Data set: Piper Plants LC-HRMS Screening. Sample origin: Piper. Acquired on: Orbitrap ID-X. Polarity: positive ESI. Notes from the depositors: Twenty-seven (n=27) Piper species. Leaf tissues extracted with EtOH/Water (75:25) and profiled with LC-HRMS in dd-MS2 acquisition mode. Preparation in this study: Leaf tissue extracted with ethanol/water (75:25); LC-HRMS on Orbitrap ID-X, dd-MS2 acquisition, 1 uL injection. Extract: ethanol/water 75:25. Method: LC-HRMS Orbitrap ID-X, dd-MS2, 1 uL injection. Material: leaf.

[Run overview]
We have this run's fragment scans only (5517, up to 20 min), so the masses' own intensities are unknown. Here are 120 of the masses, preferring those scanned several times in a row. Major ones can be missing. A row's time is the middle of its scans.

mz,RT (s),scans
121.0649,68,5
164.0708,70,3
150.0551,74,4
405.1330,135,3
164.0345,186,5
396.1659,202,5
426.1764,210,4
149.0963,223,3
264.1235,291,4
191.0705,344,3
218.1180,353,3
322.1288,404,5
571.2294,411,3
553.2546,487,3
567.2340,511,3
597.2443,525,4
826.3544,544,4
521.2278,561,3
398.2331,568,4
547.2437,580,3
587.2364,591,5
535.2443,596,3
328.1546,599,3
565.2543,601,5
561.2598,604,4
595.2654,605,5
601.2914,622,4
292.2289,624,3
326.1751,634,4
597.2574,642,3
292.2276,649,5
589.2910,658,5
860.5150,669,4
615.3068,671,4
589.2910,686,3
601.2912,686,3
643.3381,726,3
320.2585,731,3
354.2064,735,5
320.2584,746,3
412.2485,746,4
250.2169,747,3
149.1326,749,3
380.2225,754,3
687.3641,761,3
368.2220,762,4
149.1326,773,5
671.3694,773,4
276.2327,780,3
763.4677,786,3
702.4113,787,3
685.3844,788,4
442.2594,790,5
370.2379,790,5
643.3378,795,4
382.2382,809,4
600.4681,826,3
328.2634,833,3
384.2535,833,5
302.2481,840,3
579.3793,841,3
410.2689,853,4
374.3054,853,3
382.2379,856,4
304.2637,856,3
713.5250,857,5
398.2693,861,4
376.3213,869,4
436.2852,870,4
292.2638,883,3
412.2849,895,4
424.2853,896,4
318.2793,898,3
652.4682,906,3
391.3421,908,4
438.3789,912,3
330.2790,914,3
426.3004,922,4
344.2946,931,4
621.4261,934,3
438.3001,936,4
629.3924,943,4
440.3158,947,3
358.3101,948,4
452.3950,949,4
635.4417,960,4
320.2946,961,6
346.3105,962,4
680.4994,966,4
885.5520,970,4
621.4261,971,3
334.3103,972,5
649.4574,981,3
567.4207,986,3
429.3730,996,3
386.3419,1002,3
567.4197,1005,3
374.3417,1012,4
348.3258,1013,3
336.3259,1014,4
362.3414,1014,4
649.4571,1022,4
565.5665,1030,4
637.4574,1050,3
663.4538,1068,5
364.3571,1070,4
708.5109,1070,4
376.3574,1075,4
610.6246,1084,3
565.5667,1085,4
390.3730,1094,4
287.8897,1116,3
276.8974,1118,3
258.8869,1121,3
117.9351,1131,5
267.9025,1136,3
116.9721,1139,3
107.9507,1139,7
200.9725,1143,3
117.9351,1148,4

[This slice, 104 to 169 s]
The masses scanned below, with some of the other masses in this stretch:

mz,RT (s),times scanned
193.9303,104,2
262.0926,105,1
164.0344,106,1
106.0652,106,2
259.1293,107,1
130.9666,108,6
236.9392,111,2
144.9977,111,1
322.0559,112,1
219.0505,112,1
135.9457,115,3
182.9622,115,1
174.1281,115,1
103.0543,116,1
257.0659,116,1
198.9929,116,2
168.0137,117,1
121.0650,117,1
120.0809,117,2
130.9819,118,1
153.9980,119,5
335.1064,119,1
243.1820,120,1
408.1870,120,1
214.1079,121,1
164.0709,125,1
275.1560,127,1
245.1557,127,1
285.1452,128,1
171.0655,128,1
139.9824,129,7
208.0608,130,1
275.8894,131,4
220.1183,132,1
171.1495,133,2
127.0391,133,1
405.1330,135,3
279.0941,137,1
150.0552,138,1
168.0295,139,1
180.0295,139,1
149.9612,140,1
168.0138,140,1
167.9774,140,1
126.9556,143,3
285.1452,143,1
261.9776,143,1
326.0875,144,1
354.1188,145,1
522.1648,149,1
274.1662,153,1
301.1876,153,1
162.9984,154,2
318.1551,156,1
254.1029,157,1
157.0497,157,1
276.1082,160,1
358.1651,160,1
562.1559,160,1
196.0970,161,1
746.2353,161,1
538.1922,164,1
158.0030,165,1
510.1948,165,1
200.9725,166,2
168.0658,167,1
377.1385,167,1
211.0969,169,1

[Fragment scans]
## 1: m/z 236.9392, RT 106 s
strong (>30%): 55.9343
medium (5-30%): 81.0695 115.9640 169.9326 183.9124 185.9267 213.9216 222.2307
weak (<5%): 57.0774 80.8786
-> Likely inorganic or metal-containing ion. (p = 0.80)

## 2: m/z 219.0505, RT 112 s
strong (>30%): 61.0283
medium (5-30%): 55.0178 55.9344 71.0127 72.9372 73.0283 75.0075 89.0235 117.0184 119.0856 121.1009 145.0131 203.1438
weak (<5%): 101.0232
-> Best ion formula, uncertain: C8H11O7+. The call may need more than this one scan. (p = 0.65).
Peak assignments:
- 145.0131: C5H5O5+ (loss of C3H6O2)
- 117.0184: C4H5O4+
- 101.0232: C4H5O3+
- 89.0235: C3H5O3+
- 75.0075: C2H3O3+
- 73.0283: C3H5O2+
- 71.0127: C3H3O2+
- 61.0283: C2H5O2+
- 55.0178: C3H3O+

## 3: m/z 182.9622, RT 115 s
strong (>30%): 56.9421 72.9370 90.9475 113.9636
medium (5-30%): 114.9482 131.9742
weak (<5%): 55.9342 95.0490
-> Likely inorganic or metal-containing ion. (p = 0.80)

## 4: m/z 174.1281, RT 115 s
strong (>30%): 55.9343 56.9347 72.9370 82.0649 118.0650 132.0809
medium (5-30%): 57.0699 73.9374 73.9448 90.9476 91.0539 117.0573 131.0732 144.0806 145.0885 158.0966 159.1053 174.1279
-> C12H16N+; most likely C12H15N as [M+H]+. No structure assigned. (p = 0.78).
Ranked candidates for C12H15N [M+H]+:
- 2,2,4-Trimethyl-1,2-dihydroquinoline, CC1=CC(C)(C)Nc2ccccc21 (44%)
- 2,2,3-trimethyl-1H-quinoline, CC1=Cc2ccccc2NC1(C)C (6%)
- not listed (50%)
Peak assignments:
- 174.1279: precursor
- 158.0966: C11H12N+ (loss of CH4)
- 145.0885: C10H11N+•
- 144.0806: C10H10N+ (loss of C2H6)
- 132.0809: C9H10N+ (loss of C3H6)
- 131.0732: C9H9N+•
- 118.0650: C8H8N+ (loss of C4H8)
- 117.0573: C8H7N+•
- 91.0539: C7H7+ (loss of C5H9N)
- 82.0649: C5H8N+ (loss of C7H8)
- 57.0699: C4H9+

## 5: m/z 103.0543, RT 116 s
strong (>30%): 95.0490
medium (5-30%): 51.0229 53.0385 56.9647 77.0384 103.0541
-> Ion formula C8H7+; adduct and structure open. Much of the strong signal is not assigned to this ion.

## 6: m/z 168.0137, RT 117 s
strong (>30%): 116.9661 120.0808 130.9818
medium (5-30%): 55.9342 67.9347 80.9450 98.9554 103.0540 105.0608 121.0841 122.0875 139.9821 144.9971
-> Likely inorganic or metal-containing ion. (p = 0.80)

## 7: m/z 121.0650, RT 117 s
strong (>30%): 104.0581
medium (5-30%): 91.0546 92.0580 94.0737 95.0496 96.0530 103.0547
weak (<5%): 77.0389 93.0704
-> Ion formula C8H9O+; adduct and structure open. Much of the strong signal is not assigned to this ion.

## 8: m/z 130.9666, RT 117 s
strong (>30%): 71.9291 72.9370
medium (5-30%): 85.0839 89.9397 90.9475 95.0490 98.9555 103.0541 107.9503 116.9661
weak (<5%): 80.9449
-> Likely inorganic or metal-containing ion. (p = 0.80)

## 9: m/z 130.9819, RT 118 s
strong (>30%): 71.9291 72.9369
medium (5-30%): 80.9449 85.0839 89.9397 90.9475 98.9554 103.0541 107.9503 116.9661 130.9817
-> Likely inorganic or metal-containing ion. (p = 0.80)

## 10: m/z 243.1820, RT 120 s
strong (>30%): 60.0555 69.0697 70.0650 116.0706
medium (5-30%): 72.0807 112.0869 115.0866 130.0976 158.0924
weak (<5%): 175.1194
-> [M+H]+ of C11H22N4O2; best candidate, uncertain: CC(C)=CCN=C(N)NCCCC(N)C(=O)O. (p = 0.54). Class: Carboxylic acids and derivatives.
Ranked candidates for C11H22N4O2 [M+H]+:
- CC(C)=CCN=C(N)NCCCC(N)C(=O)O (54%)
- not listed (46%)
Peak assignments:
- 175.1194: C6H15N4O2+ (loss of C5H8)
- 158.0924: C6H12N3O2+ (loss of C5H11N)
- 130.0976: C5H12N3O+
- 116.0706: C5H10NO2+
- 115.0866: C5H11N2O+
- 112.0869: C5H10N3+
- 72.0807: C4H10N+
- 70.0650: C4H8N+
- 69.0697: C5H9+

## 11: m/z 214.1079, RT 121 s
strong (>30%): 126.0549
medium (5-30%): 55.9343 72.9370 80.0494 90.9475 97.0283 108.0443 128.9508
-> C10H16NO4+; most likely C10H15NO4 as [M+H]+. No structure assigned. (p = 0.86).
Peak assignments:
- 126.0549: C6H8NO2+ (loss of C4H8O2)
- 108.0443: C6H6NO+
- 97.0283: C5H5O2+
- 80.0494: C5H6N+

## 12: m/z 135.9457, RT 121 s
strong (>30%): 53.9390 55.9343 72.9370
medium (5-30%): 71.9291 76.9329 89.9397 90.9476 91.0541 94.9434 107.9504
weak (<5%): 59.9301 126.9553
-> Likely inorganic or metal-containing ion. (p = 0.80)

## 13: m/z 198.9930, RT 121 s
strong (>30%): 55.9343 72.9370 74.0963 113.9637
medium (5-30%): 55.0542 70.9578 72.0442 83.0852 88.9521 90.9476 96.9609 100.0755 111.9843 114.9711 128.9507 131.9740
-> Likely iron adduct ion: FeC6H9NO3+. (p = 0.84)

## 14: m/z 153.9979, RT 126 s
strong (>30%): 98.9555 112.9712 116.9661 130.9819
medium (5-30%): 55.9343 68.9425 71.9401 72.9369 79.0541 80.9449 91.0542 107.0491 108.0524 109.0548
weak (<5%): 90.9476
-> Likely inorganic or metal-containing ion. (p = 0.80)

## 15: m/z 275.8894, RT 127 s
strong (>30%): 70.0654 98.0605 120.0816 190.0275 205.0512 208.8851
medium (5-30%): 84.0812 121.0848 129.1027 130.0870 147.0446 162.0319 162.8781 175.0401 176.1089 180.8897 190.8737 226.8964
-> Low-mass fragments fit 70.0654 C4H8N+. Commonly read as 70.0654 (proline immonium), though other structures fit.

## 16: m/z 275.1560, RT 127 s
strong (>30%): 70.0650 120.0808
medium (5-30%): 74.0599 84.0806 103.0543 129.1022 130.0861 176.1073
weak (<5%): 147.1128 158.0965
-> Low-mass fragments fit 120.0808 C8H10N+, 103.0543 C8H7+, 84.0806 C5H10N+, 74.0599 C3H8NO+, 70.0650 C4H8N+. Commonly read as 120.0808 (phenylalanine immonium), 84.0806 (lysine or pipecolate immonium), 70.0650 (proline immonium), though other structures fit.

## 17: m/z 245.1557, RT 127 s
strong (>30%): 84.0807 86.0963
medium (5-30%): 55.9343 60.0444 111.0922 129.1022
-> Unknown.

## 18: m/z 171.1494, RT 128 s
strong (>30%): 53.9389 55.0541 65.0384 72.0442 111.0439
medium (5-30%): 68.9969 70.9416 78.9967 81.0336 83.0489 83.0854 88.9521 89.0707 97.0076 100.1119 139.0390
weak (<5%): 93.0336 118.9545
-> C9H19N2O+; most likely C9H18N2O as [M+H]+. No structure assigned. (p = 0.74).
Peak assignments:
- 100.1119: C6H14N+ (loss of C3H5NO)
- 93.0336: C6H5O+
- 89.0707: C3H9N2O+ (loss of C6H10)
- 83.0854: C6H11+ (loss of C3H8N2O)
- 83.0489: C5H7O+ (loss of C4H12N2)
- 81.0336: C5H5O+
- 72.0442: C3H6NO+ (loss of C6H13N)
- 65.0384: C5H5+
- 55.0541: C4H7+

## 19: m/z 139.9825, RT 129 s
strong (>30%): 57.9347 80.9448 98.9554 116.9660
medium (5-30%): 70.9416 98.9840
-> Likely inorganic or metal-containing ion. (p = 0.80)

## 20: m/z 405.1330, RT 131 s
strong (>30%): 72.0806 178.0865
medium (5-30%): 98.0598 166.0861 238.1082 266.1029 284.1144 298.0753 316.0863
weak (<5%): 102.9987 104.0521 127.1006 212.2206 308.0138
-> Low-mass fragments fit 98.0598 C5H8NO+, 72.0806 C4H10N+. Ranked ion formulas (unconfirmed): C18H22N4O5P+ 0.09.

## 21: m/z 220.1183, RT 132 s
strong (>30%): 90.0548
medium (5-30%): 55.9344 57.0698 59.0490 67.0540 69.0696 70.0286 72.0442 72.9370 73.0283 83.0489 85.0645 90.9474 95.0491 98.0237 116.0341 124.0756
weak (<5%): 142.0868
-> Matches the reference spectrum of pantothenic acid. Formula C9H17NO5, ion [M+H]+, structure CC(C)(CO)C(O)C(=O)NCCC(=O)O. (Organooxygen compounds).
Peak assignments:
- 142.0868: C7H12NO2+ (loss of C2H6O3)
- 124.0756: C7H10NO+
- 116.0341: C4H6NO3+
- 98.0237: C4H4NO2+
- 95.0491: C6H7O+
- 90.0548: C3H8NO2+
- 85.0645: C5H9O+
- 83.0489: C5H7O+
- 73.0283: C3H5O2+
- 72.0442: C3H6NO+
- 70.0286: C3H4NO+
- 69.0696: C5H9+
- 67.0540: C5H7+
- 59.0490: C3H7O+
- 57.0698: C4H9+

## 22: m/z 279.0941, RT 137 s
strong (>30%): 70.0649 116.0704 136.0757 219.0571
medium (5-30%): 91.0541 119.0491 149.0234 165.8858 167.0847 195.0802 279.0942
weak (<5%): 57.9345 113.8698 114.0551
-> Low-mass fragments fit 136.0757 C8H10NO+, 116.0704 C5H10NO2+, 91.0541 C7H7+, 70.0649 C4H8N+. Commonly read as 136.0757 (tyrosine immonium), 70.0649 (proline immonium), though other structures fit. Ranked ion formulas (unconfirmed): C14H13F2N2O2+ 0.27; C8H15N4O7+ 0.18.

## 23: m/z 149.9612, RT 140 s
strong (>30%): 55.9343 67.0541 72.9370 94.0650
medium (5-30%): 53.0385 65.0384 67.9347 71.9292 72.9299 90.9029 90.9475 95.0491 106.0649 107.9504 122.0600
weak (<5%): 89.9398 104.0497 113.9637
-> Likely inorganic or metal-containing ion. This scan alone may not settle the call. (p = 0.78)

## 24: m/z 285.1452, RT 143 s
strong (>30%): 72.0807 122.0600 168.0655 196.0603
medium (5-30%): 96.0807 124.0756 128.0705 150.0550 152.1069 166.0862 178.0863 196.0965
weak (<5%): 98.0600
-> Best ion formula, uncertain: C13H21N2O5+. (p = 0.65).
Peak assignments:
- 196.0965: C10H14NO3+ (loss of C3H7NO2)
- 196.0603: C9H10NO4+ (loss of C4H11NO)
- 178.0863: C10H12NO2+
- 168.0655: C8H10NO3+
- 166.0862: C9H12NO2+
- 152.1069: C9H14NO+
- 150.0550: C8H8NO2+
- 128.0705: C6H10NO2+
- 124.0756: C7H10NO+
- 122.0600: C7H8NO+
- 98.0600: C5H8NO+
- 96.0807: C6H10N+
- 72.0807: C4H10N+

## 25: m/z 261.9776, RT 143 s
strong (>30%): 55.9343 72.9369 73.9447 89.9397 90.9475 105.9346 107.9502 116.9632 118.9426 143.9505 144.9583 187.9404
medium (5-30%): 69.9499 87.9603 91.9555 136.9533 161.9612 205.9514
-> Likely inorganic or metal-containing ion. (p = 0.80)

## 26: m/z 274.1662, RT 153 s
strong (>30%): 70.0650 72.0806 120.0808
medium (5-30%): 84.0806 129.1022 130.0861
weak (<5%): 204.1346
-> Low-mass fragments fit 130.0861 C6H12NO2+, 129.1022 C6H13N2O+, 84.0806 C5H10N+, 72.0806 C4H10N+, 70.0650 C4H8N+. Commonly read as 84.0806 (lysine or pipecolate immonium), 70.0650 (proline immonium), though other structures fit. Ranked ion formulas (unconfirmed): C14H20N5O+ 0.32; C13H24NO5+ 0.30; C14H28NS2+ 0.20.

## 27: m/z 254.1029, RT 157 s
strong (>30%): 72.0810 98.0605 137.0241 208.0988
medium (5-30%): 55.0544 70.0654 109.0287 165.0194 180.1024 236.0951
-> C12H16NO5+; most likely C12H15NO5 as [M+H]+. No structure assigned. (p = 0.71).
Peak assignments:
- 180.1024: C10H14NO2+ (loss of C2H2O3)
- 137.0241: C7H5O3+
- 109.0287: C6H5O2+
- 98.0605: C5H8NO+
- 72.0810: C4H10N+
- 70.0654: C4H8N+
- 55.0544: C4H7+

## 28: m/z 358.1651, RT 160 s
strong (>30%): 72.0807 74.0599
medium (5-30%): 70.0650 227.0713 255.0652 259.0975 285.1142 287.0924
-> Best ion formula, uncertain: C20H24NO5+. (p = 0.76).
Peak assignments:
- 287.0924: C16H15O5+ (loss of C4H9N)
- 255.0652: C15H11O4+
- 74.0599: C3H8NO+
- 72.0807: C4H10N+
- 70.0650: C4H8N+

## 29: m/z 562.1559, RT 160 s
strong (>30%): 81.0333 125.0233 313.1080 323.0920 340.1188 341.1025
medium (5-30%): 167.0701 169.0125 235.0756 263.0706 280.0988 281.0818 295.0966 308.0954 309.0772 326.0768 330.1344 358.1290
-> Best ion formula, uncertain: C26H28NO13+. (p = 0.54).
Peak assignments:
- 358.1290: C19H20NO6+
- 341.1025: C19H17O6+
- 340.1188: C19H18NO5+
- 330.1344: C18H20NO5+
- 323.0920: C19H15O5+
- 313.1080: C18H17O5+
- 309.0772: C21H11NO2+•
- 295.0966: C18H15O4+
- 281.0818: C17H13O4+
- 263.0706: C17H11O3+
- 235.0756: C16H11O2+
- 169.0125: C7H5O5+
- 167.0701: C9H11O3+
- 125.0233: C6H5O3+
- 81.0333: C5H5O+

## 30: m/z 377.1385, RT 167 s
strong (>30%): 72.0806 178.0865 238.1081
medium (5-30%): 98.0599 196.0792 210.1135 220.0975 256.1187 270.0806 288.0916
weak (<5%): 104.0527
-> Low-mass fragments fit 98.0599 C5H8NO+, 72.0806 C4H10N+.

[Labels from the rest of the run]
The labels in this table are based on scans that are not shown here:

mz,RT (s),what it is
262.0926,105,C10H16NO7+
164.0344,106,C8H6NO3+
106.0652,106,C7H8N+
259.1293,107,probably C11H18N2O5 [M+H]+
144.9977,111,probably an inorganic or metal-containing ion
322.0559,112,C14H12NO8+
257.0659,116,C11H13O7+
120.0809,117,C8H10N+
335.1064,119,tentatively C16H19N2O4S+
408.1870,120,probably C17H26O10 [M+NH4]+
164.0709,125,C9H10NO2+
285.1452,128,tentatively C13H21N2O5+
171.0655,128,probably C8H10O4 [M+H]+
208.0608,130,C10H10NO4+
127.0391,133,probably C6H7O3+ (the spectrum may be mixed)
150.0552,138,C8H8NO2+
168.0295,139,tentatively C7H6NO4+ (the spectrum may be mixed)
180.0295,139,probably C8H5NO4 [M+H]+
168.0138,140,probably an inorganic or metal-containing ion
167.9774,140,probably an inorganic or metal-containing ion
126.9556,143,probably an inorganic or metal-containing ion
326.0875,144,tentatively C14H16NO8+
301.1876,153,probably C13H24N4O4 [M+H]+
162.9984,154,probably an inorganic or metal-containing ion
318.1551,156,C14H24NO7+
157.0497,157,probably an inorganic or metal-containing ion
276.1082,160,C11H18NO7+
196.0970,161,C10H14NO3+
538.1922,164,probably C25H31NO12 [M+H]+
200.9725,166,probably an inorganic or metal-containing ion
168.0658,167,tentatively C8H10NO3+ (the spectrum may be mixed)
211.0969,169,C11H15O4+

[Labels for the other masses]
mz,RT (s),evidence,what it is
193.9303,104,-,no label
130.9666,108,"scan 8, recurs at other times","probably an inorganic or metal-containing ion (perhaps background, or a peak's tail)"
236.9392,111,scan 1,probably an inorganic or metal-containing ion
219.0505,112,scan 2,tentatively C8H11O7+
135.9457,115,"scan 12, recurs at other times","probably an inorganic or metal-containing ion (perhaps background, or a peak's tail)"
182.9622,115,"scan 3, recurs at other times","probably an inorganic or metal-containing ion (perhaps background, or a peak's tail)"
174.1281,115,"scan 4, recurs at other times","probably C12H15N [M+H]+ (perhaps background, or a peak's tail)"
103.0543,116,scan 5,probably C8H7+ (the spectrum may be mixed)
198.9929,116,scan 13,probably an iron adduct ion
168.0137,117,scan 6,probably an inorganic or metal-containing ion
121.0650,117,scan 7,probably C8H9O+ (the spectrum may be mixed)
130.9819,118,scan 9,probably an inorganic or metal-containing ion
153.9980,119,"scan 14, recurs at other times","probably an inorganic or metal-containing ion (perhaps background, or a peak's tail)"
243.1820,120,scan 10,"tentatively CC(C)=CCN=C(N)NCCCC(N)C(=O)O, C11H22N4O2 [M+H]+"
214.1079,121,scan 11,probably C10H15NO4 [M+H]+
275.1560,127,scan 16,no label
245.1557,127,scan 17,no label
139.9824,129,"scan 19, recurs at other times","probably an inorganic or metal-containing ion (perhaps background, or a peak's tail)"
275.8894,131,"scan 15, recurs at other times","no label (perhaps background, or a peak's tail)"
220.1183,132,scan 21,"putatively pantothenic acid, C9H17NO5 [M+H]+"
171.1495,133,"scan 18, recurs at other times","probably C9H18N2O [M+H]+ (perhaps background, or a peak's tail)"
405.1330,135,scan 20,no label
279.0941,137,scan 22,no label
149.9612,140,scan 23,probably an inorganic or metal-containing ion
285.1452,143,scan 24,tentatively C13H21N2O5+
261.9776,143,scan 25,probably an inorganic or metal-containing ion
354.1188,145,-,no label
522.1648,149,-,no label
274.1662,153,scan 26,no label
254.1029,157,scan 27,probably C12H15NO5 [M+H]+
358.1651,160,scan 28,tentatively C20H24NO5+
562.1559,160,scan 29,tentatively C26H28NO13+
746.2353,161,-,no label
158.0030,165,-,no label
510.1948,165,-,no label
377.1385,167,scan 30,no label